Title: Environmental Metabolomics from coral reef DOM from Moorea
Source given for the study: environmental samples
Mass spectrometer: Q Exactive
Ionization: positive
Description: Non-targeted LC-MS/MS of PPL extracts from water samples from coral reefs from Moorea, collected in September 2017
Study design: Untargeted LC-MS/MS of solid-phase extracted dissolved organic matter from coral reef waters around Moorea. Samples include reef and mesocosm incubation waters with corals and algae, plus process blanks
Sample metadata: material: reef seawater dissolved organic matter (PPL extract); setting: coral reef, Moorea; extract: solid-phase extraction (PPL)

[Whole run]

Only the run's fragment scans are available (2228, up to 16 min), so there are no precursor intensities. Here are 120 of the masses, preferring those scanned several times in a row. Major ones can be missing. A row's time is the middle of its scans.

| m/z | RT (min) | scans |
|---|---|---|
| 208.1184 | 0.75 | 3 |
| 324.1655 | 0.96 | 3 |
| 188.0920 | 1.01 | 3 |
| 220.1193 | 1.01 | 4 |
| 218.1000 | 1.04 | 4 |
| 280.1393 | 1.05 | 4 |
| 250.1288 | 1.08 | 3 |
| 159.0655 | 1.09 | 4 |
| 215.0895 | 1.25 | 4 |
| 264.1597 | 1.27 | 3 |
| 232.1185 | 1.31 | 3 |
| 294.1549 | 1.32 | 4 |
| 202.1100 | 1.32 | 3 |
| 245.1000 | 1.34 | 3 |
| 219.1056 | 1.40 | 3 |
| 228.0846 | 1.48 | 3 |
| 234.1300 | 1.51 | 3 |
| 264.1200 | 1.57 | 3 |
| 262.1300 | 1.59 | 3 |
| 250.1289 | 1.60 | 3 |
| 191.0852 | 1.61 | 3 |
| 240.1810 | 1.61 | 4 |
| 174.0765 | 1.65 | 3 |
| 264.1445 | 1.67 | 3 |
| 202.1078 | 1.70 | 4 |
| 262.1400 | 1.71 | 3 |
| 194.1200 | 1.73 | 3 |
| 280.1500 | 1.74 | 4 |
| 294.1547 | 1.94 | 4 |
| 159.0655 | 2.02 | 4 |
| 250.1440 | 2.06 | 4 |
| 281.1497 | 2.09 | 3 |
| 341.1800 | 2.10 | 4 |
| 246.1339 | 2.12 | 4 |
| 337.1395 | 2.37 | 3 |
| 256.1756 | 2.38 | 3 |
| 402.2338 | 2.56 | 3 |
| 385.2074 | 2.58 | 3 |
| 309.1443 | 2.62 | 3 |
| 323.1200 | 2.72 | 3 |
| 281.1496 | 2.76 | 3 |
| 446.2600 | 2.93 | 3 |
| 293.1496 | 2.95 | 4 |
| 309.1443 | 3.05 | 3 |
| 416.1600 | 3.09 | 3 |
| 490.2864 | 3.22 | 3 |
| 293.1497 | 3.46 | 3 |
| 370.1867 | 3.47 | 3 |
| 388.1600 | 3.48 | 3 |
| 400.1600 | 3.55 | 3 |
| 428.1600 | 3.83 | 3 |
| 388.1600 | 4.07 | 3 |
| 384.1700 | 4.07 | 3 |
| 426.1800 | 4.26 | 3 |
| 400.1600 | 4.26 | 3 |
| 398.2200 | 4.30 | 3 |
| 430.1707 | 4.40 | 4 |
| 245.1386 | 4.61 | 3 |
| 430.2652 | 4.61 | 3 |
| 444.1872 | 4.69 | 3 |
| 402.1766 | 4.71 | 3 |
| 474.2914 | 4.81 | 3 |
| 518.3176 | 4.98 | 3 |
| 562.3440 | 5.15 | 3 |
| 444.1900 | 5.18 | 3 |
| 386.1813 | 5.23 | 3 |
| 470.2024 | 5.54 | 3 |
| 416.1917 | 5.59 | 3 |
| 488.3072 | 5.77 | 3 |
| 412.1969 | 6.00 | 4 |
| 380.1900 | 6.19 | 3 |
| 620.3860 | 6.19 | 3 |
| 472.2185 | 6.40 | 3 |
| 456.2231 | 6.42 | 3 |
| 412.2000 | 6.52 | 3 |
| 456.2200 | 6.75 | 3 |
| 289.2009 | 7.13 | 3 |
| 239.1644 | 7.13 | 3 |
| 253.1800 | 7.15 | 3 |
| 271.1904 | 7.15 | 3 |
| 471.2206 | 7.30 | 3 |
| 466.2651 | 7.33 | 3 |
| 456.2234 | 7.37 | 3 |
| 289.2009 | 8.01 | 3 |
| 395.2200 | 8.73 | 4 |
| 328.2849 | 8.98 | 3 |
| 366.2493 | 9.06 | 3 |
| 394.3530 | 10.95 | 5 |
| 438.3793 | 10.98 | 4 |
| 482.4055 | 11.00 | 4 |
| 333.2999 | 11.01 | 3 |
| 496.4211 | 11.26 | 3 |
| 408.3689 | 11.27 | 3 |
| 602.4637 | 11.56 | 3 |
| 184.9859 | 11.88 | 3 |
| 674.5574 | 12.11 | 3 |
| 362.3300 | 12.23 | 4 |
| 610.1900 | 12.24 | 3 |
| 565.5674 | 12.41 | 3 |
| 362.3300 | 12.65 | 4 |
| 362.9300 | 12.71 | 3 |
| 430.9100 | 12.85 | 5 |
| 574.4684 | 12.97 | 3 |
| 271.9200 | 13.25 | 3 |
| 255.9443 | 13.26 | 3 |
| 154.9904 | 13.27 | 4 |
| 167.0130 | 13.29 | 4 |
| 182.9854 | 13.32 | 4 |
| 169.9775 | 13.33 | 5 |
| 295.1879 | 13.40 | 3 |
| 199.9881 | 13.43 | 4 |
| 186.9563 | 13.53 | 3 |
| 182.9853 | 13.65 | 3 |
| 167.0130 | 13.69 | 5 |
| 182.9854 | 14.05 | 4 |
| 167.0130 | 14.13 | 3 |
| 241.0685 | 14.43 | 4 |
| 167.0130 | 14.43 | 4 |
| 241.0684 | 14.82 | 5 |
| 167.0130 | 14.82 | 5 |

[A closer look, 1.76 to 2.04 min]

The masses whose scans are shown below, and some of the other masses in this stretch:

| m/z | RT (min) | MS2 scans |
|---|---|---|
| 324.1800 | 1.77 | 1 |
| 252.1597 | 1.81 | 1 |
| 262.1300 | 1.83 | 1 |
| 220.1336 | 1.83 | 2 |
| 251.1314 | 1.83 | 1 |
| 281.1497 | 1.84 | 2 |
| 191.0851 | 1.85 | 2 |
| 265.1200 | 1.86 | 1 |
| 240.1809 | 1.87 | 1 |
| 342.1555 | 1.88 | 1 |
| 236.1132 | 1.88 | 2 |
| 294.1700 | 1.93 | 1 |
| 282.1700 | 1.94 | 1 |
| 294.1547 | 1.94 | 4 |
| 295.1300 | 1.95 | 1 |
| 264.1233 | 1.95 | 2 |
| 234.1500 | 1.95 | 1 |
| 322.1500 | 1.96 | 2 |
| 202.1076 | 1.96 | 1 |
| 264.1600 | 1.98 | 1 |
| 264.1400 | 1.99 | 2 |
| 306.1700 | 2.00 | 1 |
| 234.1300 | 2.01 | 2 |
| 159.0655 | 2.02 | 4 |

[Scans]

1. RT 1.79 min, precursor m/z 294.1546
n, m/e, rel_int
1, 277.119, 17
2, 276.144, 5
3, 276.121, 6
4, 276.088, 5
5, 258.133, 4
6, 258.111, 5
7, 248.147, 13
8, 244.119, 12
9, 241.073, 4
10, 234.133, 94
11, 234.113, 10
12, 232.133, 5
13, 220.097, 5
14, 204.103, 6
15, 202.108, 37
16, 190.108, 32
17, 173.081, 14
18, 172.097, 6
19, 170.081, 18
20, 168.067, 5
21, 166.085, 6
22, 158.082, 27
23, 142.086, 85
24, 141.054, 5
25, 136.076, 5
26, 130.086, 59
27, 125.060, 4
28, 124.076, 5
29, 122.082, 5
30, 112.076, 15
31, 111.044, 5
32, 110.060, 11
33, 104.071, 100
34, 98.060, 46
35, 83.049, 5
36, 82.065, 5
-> Likely formula C12H23NO7 ([M+H]+, ion C12H24NO7+). Estimated probability 0.97. Likely class: Carboxylic acids and derivatives.
Annotated peaks: 82.065 = C5H8N+ | 83.049 = C5H7O+ | 98.060 = C5H8NO+ | 104.071 = C4H10NO2+ | 110.060 = C6H8NO+ | 111.044 = C6H7O2+ | 112.076 = C6H10NO+ | 122.082 = C4H12NO3+ | 124.076 = C7H10NO+ | 125.060 = C7H9O2+ | 130.086 = C6H12NO2+ | 136.076 = C8H10NO+ | 141.054 = C7H9O3+ | 142.086 = C7H12NO2+ | 158.082 = C7H12NO3+ | 166.085 = C9H12NO2+ | 172.097 = C8H14NO3+ | 173.081 = C8H13O4+ | 190.108 = C8H16NO4+ | 202.108 = C9H16NO4+ (C3H8O3 lost) | 204.103 = C12H14NO2+ | 234.133 = C10H20NO5+ (C2H4O2 lost) | 244.119 = C11H18NO5+ | 258.133 = C12H20NO5+ (2 H2O lost) | 276.144 = C12H22NO6+ (H2O lost)

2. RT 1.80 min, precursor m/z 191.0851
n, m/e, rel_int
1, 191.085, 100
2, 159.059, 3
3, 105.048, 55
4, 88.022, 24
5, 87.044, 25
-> Likely formula C7H14N2O2S ([M+H]+, ion C7H15N2O2S+). Estimated probability 0.84.
Annotated peaks: 87.044 = C4H7O2+ | 88.022 = C3H6NS+ | 105.048 = C3H9N2S+ (C4H6O2 lost) | 159.059 = C6H11N2OS+ (CH4O lost) | 191.085 = precursor

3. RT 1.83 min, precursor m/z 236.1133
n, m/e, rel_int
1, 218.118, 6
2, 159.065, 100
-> Likely triacetin, CC(=O)OCC(COC(C)=O)OC(C)=O (C9H14O6, [M+NH4]+). Estimated probability 0.81.
Annotated peaks: 159.065 = C7H11O4+ (C2H7NO2 lost)
Possible structures for C9H14O6 [M+NH4]+ (probability): 0.81 triacetin, CC(=O)OCC(COC(C)=O)OC(C)=O | 0.04 1,1-diacetyloxypropan-2-yl acetate, CC(=O)OC(C)C(OC(C)=O)OC(C)=O | 0.15 other

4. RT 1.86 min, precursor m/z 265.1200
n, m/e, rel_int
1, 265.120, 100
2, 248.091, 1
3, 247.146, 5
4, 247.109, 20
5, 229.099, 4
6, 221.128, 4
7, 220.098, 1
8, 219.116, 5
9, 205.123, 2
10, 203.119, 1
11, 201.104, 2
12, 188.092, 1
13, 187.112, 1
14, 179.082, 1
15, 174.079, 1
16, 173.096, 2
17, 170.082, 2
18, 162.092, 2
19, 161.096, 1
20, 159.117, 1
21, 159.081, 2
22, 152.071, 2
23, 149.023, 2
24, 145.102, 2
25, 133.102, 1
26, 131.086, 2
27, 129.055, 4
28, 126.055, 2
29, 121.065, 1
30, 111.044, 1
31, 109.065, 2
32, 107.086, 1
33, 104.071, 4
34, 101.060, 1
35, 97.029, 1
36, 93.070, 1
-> Composition C13H17N2O4+; not identified further. Estimated probability 0.99.
Annotated peaks: 93.070 = C7H9+ | 97.029 = C5H5O2+ | 101.060 = C5H9O2+ | 104.071 = C4H10NO2+ | 107.086 = C8H11+ | 109.065 = C7H9O+ | 111.044 = C6H7O2+ | 121.065 = C8H9O+ | 126.055 = C6H8NO2+ | 129.055 = C6H9O3+ | 131.086 = C10H11+ | 133.102 = C10H13+ | 145.102 = C11H13+ | 149.023 = C8H5O3+ | 152.071 = C8H10NO2+ | 159.081 = C11H11O+ | 159.117 = C12H15+ | 161.096 = C11H13O+ | 162.092 = C10H12NO+ | 170.082 = C8H12NO3+ (C5H5NO lost) | 173.096 = C12H13O+ (CH4N2O3 lost) | 179.082 = C9H11N2O2+ (C4H6O2 lost) | 188.092 = C8H14NO4+ (C5H3N lost) | 220.098 = C12H14NO3+ (CH3NO lost) | 221.128 = C12H17N2O2+ (CO2 lost) | 247.109 = C13H15N2O3+ (H2O lost) | 248.091 = C13H14NO4+ (NH3 lost) | 265.120 = precursor

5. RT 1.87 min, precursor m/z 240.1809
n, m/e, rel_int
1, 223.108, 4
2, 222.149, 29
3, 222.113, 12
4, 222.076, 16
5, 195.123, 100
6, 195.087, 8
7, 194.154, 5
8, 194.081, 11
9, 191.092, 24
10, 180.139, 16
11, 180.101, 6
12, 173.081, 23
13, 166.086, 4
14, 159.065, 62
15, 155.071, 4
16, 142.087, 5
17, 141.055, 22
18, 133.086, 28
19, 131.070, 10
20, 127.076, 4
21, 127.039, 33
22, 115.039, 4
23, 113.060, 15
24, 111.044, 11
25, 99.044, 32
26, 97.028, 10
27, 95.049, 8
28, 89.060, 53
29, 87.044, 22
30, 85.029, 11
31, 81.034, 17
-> Likely formula C10H22O5 ([M+NH4]+, ion C10H26NO5+).

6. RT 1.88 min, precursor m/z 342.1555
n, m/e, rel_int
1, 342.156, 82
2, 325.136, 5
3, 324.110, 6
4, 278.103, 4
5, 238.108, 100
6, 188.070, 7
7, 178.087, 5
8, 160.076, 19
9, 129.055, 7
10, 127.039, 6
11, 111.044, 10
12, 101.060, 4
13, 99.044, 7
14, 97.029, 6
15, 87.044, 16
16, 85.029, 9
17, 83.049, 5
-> Ion formula probably C16H24NO7+. Estimated probability 0.72.
Annotated peaks: 83.049 = C5H7O+ | 85.029 = C4H5O2+ | 87.044 = C4H7O2+ | 97.029 = C5H5O2+ | 99.044 = C5H7O2+ | 101.060 = C5H9O2+ | 111.044 = C6H7O2+ | 127.039 = C6H7O3+ | 129.055 = C6H9O3+ | 160.076 = C10H10NO+ | 178.087 = C10H12NO2+ | 188.070 = C11H10NO2+ | 238.108 = C12H16NO4+ | 278.103 = C14H16NO5+ | 342.156 = precursor

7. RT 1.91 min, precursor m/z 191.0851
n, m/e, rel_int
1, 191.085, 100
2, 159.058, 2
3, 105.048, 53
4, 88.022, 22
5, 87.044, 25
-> Likely formula C7H14N2O2S ([M+H]+, ion C7H15N2O2S+). Estimated probability 0.84.
Annotated peaks: 87.044 = C4H7O2+ | 88.022 = C3H6NS+ | 105.048 = C3H9N2S+ (C4H6O2 lost) | 159.058 = C6H11N2OS+ (CH4O lost) | 191.085 = precursor

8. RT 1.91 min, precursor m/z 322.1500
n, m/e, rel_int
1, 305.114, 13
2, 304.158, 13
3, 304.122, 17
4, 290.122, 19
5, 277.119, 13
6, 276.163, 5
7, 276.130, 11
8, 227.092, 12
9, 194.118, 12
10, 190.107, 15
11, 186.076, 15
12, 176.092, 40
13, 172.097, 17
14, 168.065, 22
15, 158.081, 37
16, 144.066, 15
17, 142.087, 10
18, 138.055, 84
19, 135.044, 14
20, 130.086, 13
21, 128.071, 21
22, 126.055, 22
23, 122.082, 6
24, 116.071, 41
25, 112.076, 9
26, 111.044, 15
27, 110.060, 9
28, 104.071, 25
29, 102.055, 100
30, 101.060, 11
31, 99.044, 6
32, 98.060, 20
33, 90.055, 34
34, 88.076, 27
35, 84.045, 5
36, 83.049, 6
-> Likely formula C13H23NO8 ([M+H]+, ion C13H24NO8+). Estimated probability 0.84.
Annotated peaks: 83.049 = C5H7O+ | 84.045 = C4H6NO+ | 88.076 = C4H10NO+ | 90.055 = C3H8NO2+ | 98.060 = C5H8NO+ | 99.044 = C5H7O2+ | 101.060 = C5H9O2+ | 102.055 = C4H8NO2+ | 104.071 = C4H10NO2+ | 110.060 = C6H8NO+ | 111.044 = C6H7O2+ | 112.076 = C6H10NO+ | 116.071 = C5H10NO2+ | 122.082 = C4H12NO3+ | 126.055 = C6H8NO2+ | 128.071 = C6H10NO2+ | 130.086 = C6H12NO2+ | 135.044 = C8H7O2+ | 138.055 = C7H8NO2+ | 142.087 = C7H12NO2+ | 144.066 = C6H10NO3+ | 158.081 = C7H12NO3+ | 168.065 = C8H10NO3+ | 172.097 = C8H14NO3+ | 176.092 = C7H14NO4+ | 186.076 = C8H12NO4+ | 190.107 = C8H16NO4+ | 194.118 = C11H16NO2+ | 227.092 = C11H15O5+

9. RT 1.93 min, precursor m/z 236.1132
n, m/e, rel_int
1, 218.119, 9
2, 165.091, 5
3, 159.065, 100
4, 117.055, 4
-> Likely triacetin, CC(=O)OCC(COC(C)=O)OC(C)=O (C9H14O6, [M+NH4]+). Estimated probability 0.81.
Annotated peaks: 117.055 = C5H9O3+ | 159.065 = C7H11O4+ (C2H7NO2 lost)
Possible structures for C9H14O6 [M+NH4]+ (probability): 0.81 triacetin, CC(=O)OCC(COC(C)=O)OC(C)=O | 0.04 1,1-diacetyloxypropan-2-yl acetate, CC(=O)OC(C)C(OC(C)=O)OC(C)=O | 0.15 other

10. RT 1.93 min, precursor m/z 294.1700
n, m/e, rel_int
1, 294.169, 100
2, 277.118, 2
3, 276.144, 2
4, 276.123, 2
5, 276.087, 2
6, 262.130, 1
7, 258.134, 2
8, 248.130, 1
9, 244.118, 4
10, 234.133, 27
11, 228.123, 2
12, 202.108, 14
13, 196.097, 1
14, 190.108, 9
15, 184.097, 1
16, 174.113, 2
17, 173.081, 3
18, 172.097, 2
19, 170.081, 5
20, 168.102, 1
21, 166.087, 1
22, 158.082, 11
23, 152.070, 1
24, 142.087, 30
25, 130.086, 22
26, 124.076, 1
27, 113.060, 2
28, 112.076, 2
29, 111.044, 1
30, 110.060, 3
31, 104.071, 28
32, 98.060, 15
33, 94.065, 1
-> Ion formula probably C16H24NO4+. A better scan would help confirm this. Estimated probability 0.79.
Annotated peaks: 94.065 = C6H8N+ | 98.060 = C5H8NO+ | 104.071 = C4H10NO2+ | 110.060 = C6H8NO+ | 111.044 = C6H7O2+ | 112.076 = C6H10NO+ | 113.060 = C6H9O2+ | 124.076 = C7H10NO+ | 130.086 = C6H12NO2+ | 142.087 = C7H12NO2+ | 152.070 = C8H10NO2+ | 158.082 = C7H12NO3+ | 166.087 = C9H12NO2+ | 168.102 = C9H14NO2+ | 170.081 = C8H12NO3+ | 172.097 = C8H14NO3+ | 173.081 = C8H13O4+ | 174.113 = C8H16NO3+ | 184.097 = C9H14NO3+ | 190.108 = C8H16NO4+ | 196.097 = C10H14NO3+ (C6H10O lost) | 202.108 = C9H16NO4+ (C7H8 lost) | 228.123 = C11H18NO4+ (C5H6 lost) | 294.169 = precursor

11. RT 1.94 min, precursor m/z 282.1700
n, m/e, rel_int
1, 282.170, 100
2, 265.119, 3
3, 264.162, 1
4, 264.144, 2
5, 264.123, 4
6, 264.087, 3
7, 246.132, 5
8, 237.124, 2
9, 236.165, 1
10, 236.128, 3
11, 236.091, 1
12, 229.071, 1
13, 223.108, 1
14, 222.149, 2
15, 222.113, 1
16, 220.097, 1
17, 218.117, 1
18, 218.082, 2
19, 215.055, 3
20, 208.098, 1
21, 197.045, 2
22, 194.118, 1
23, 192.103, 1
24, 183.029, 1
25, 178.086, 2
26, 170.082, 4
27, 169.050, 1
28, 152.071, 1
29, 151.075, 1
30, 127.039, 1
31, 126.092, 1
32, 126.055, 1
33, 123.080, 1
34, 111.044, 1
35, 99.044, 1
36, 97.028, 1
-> Composition C15H24NO4+; not identified further. A better scan would help confirm this.

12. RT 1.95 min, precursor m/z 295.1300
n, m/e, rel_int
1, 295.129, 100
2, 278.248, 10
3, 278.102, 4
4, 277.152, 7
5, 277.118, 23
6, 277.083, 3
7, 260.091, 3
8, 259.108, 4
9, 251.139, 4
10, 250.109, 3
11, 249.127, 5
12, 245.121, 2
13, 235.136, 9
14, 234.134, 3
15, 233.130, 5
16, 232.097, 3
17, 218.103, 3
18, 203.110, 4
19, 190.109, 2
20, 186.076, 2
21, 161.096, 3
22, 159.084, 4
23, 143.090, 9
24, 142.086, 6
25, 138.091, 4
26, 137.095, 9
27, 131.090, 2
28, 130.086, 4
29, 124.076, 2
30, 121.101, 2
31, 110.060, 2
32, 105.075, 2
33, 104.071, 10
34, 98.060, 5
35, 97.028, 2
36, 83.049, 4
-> Ion formula probably C14H19N2O5+. A better scan would help confirm this. Estimated probability 0.73.
Annotated peaks: 83.049 = C5H7O+ | 97.028 = C5H5O2+ | 98.060 = C5H8NO+ | 104.071 = C4H10NO2+ | 110.060 = C6H8NO+ | 121.101 = C9H13+ | 124.076 = C7H10NO+ | 130.086 = C6H12NO2+ | 137.095 = C9H13O+ | 138.091 = C8H12NO+ | 142.086 = C7H12NO2+ | 161.096 = C11H13O+ | 186.076 = C8H12NO4+ | 218.103 = C9H16NO5+ (C5H3N lost) | 232.097 = C13H14NO3+ (CH5NO2 lost) | 251.139 = C13H19N2O3+ (CO2 lost) | 259.108 = C14H15N2O3+ (2 H2O lost) | 277.118 = C14H17N2O4+ (H2O lost) | 278.102 = C14H16NO5+ (NH3 lost) | 295.129 = precursor

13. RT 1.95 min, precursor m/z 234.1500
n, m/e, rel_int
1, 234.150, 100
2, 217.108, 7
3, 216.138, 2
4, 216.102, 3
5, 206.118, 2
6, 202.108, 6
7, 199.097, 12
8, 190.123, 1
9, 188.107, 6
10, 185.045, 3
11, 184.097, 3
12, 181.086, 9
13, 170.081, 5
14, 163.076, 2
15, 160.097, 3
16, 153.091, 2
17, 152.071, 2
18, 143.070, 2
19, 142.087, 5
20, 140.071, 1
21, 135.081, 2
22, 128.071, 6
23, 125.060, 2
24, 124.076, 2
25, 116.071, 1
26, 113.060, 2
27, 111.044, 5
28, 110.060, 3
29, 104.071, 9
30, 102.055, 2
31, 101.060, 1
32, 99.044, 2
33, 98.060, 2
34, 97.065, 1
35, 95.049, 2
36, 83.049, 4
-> Composition C14H20NO2+; not identified further. A better scan would help confirm this. Estimated probability 0.97.
Annotated peaks: 83.049 = C5H7O+ | 95.049 = C6H7O+ | 97.065 = C6H9O+ | 98.060 = C5H8NO+ | 99.044 = C5H7O2+ | 101.060 = C5H9O2+ | 102.055 = C4H8NO2+ | 104.071 = C4H10NO2+ | 110.060 = C6H8NO+ | 111.044 = C6H7O2+ | 113.060 = C6H9O2+ | 116.071 = C5H10NO2+ | 124.076 = C7H10NO+ | 125.060 = C7H9O2+ | 128.071 = C6H10NO2+ | 135.081 = C9H11O+ (C5H9NO lost) | 140.071 = C7H10NO2+ (C7H10 lost) | 142.087 = C7H12NO2+ (C7H8 lost) | 152.071 = C8H10NO2+ (C6H10 lost) | 153.091 = C9H13O2+ (C5H7N lost) | 163.076 = C10H11O2+ (C4H9N lost) | 188.107 = C12H14NO+ (C2H6O lost) | 190.123 = C12H16NO+ (C2H4O lost) | 206.118 = C12H16NO2+ (C2H4 lost) | 216.138 = C14H18NO+ (H2O lost) | 234.150 = precursor

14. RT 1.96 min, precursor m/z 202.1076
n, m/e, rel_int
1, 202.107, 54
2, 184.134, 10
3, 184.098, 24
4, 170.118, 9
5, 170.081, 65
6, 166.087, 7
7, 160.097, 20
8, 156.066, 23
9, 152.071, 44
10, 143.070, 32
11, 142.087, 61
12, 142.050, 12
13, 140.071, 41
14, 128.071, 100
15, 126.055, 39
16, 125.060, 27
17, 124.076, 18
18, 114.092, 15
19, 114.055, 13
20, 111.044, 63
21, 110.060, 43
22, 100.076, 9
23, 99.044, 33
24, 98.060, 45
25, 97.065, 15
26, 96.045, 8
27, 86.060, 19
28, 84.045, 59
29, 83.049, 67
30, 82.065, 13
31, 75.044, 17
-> Composition C9H16NO4+; not identified further. Estimated probability 1.00.
Annotated peaks: 75.044 = C3H7O2+ | 82.065 = C5H8N+ | 83.049 = C5H7O+ | 84.045 = C4H6NO+ | 86.060 = C4H8NO+ | 96.045 = C5H6NO+ | 97.065 = C6H9O+ | 98.060 = C5H8NO+ | 99.044 = C5H7O2+ | 100.076 = C5H10NO+ | 110.060 = C6H8NO+ (C3H8O3 lost) | 111.044 = C6H7O2+ (C3H9NO2 lost) | 114.055 = C5H8NO2+ (C4H8O2 lost) | 114.092 = C6H12NO+ (C3H4O3 lost) | 124.076 = C7H10NO+ (C2H6O3 lost) | 125.060 = C7H9O2+ (C2H7NO2 lost) | 126.055 = C6H8NO2+ (C3H8O2 lost) | 128.071 = C6H10NO2+ (C3H6O2 lost) | 140.071 = C7H10NO2+ (C2H6O2 lost) | 142.050 = C6H8NO3+ (C3H8O lost) | 142.087 = C7H12NO2+ (C2H4O2 lost) | 143.070 = C7H11O3+ (C2H5NO lost) | 152.071 = C8H10NO2+ | 156.066 = C7H10NO3+ (C2H6O lost) | 160.097 = C7H14NO3+ (C2H2O lost) | 166.087 = C9H12NO2+ (2 H2O lost) | 170.081 = C8H12NO3+ (CH4O lost) | 184.098 = C9H14NO3+ (H2O lost) | 202.107 = precursor

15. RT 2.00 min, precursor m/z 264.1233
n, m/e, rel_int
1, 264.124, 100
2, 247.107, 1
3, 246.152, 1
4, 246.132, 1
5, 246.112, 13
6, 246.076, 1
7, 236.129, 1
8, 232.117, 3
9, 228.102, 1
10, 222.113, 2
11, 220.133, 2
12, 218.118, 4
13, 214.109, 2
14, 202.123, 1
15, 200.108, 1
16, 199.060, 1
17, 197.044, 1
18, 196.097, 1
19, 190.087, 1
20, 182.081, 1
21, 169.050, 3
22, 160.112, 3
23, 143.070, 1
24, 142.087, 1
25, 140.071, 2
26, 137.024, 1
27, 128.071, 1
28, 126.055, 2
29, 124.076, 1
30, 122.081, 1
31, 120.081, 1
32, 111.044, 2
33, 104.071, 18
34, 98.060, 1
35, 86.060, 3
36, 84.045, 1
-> Composition C14H18NO4+; not identified further. Estimated probability 0.98.
Annotated peaks: 84.045 = C4H6NO+ | 86.060 = C4H8NO+ | 98.060 = C5H8NO+ | 104.071 = C4H10NO2+ | 111.044 = C6H7O2+ | 120.081 = C8H10N+ | 122.081 = C4H12NO3+ | 124.076 = C7H10NO+ | 126.055 = C6H8NO2+ | 128.071 = C6H10NO2+ | 137.024 = C7H5O3+ | 140.071 = C7H10NO2+ | 142.087 = C7H12NO2+ | 143.070 = C7H11O3+ | 160.112 = C11H14N+ | 169.050 = C8H9O4+ (C6H9N lost) | 182.081 = C9H12NO3+ (C5H6O lost) | 190.087 = C11H12NO2+ (C3H6O2 lost) | 196.097 = C10H14NO3+ (C4H4O lost) | 200.108 = C13H14NO+ (CH2O2 + H2O lost) | 202.123 = C13H16NO+ (CH2O3 lost) | 218.118 = C13H16NO2+ (CH2O2 lost) | 220.133 = C13H18NO2+ (CO2 lost) | 222.113 = C12H16NO3+ (C2H2O lost) | 228.102 = C14H14NO2+ (2 H2O lost) | 236.129 = C13H18NO3+ (CO lost) | 246.112 = C14H16NO3+ (H2O lost) | 264.124 = precursor

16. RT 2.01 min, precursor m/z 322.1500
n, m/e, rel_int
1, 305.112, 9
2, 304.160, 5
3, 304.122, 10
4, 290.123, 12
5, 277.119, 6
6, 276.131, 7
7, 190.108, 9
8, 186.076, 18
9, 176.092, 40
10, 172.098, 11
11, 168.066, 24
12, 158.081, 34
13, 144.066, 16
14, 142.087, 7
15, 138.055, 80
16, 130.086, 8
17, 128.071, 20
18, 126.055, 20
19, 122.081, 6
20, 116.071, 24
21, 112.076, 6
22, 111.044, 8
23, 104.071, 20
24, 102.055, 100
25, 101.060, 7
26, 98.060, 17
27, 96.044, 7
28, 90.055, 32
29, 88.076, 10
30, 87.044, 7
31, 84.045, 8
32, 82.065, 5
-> Likely formula C13H23NO8 ([M+H]+, ion C13H24NO8+). Estimated probability 0.84.
Annotated peaks: 82.065 = C5H8N+ | 84.045 = C4H6NO+ | 87.044 = C4H7O2+ | 88.076 = C4H10NO+ | 90.055 = C3H8NO2+ | 96.044 = C5H6NO+ | 98.060 = C5H8NO+ | 101.060 = C5H9O2+ | 102.055 = C4H8NO2+ | 104.071 = C4H10NO2+ | 111.044 = C6H7O2+ | 112.076 = C6H10NO+ | 116.071 = C5H10NO2+ | 122.081 = C4H12NO3+ | 126.055 = C6H8NO2+ | 128.071 = C6H10NO2+ | 130.086 = C6H12NO2+ | 138.055 = C7H8NO2+ | 142.087 = C7H12NO2+ | 144.066 = C6H10NO3+ | 158.081 = C7H12NO3+ | 168.066 = C8H10NO3+ | 172.098 = C8H14NO3+ | 176.092 = C7H14NO4+ | 186.076 = C8H12NO4+ | 190.108 = C8H16NO4+ | 290.123 = C12H20NO7+ (CH4O lost)

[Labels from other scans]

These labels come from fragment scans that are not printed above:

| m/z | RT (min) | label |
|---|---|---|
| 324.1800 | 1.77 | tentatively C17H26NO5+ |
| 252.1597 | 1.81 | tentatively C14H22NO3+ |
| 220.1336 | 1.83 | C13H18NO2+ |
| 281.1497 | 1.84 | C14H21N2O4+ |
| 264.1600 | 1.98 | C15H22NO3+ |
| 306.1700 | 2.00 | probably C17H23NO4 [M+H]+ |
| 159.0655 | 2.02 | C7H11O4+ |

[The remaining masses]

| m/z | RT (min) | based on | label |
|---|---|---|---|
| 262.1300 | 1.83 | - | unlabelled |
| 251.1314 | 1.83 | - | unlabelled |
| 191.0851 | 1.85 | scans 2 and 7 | probably C7H14N2O2S [M+H]+ |
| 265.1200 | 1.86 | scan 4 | C13H17N2O4+ |
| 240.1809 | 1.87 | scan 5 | probably C10H22O5 [M+NH4]+ |
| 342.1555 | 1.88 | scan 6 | tentatively C16H24NO7+ |
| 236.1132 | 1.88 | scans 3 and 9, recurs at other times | likely triacetin, C9H14O6 [M+NH4]+ (perhaps background, or a peak's tail) |
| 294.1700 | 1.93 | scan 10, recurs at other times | tentatively C16H24NO4+ (perhaps background, or a peak's tail) |
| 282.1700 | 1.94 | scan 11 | probably C15H24NO4+ |
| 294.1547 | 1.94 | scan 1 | probably C12H23NO7 [M+H]+ |
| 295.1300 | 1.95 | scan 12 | tentatively C14H19N2O5+ |
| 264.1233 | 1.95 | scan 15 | C14H18NO4+ |
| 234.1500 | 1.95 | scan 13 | probably C14H20NO2+ |
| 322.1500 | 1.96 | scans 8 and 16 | probably C13H23NO8 [M+H]+ |
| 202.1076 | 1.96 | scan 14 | C9H16NO4+ |
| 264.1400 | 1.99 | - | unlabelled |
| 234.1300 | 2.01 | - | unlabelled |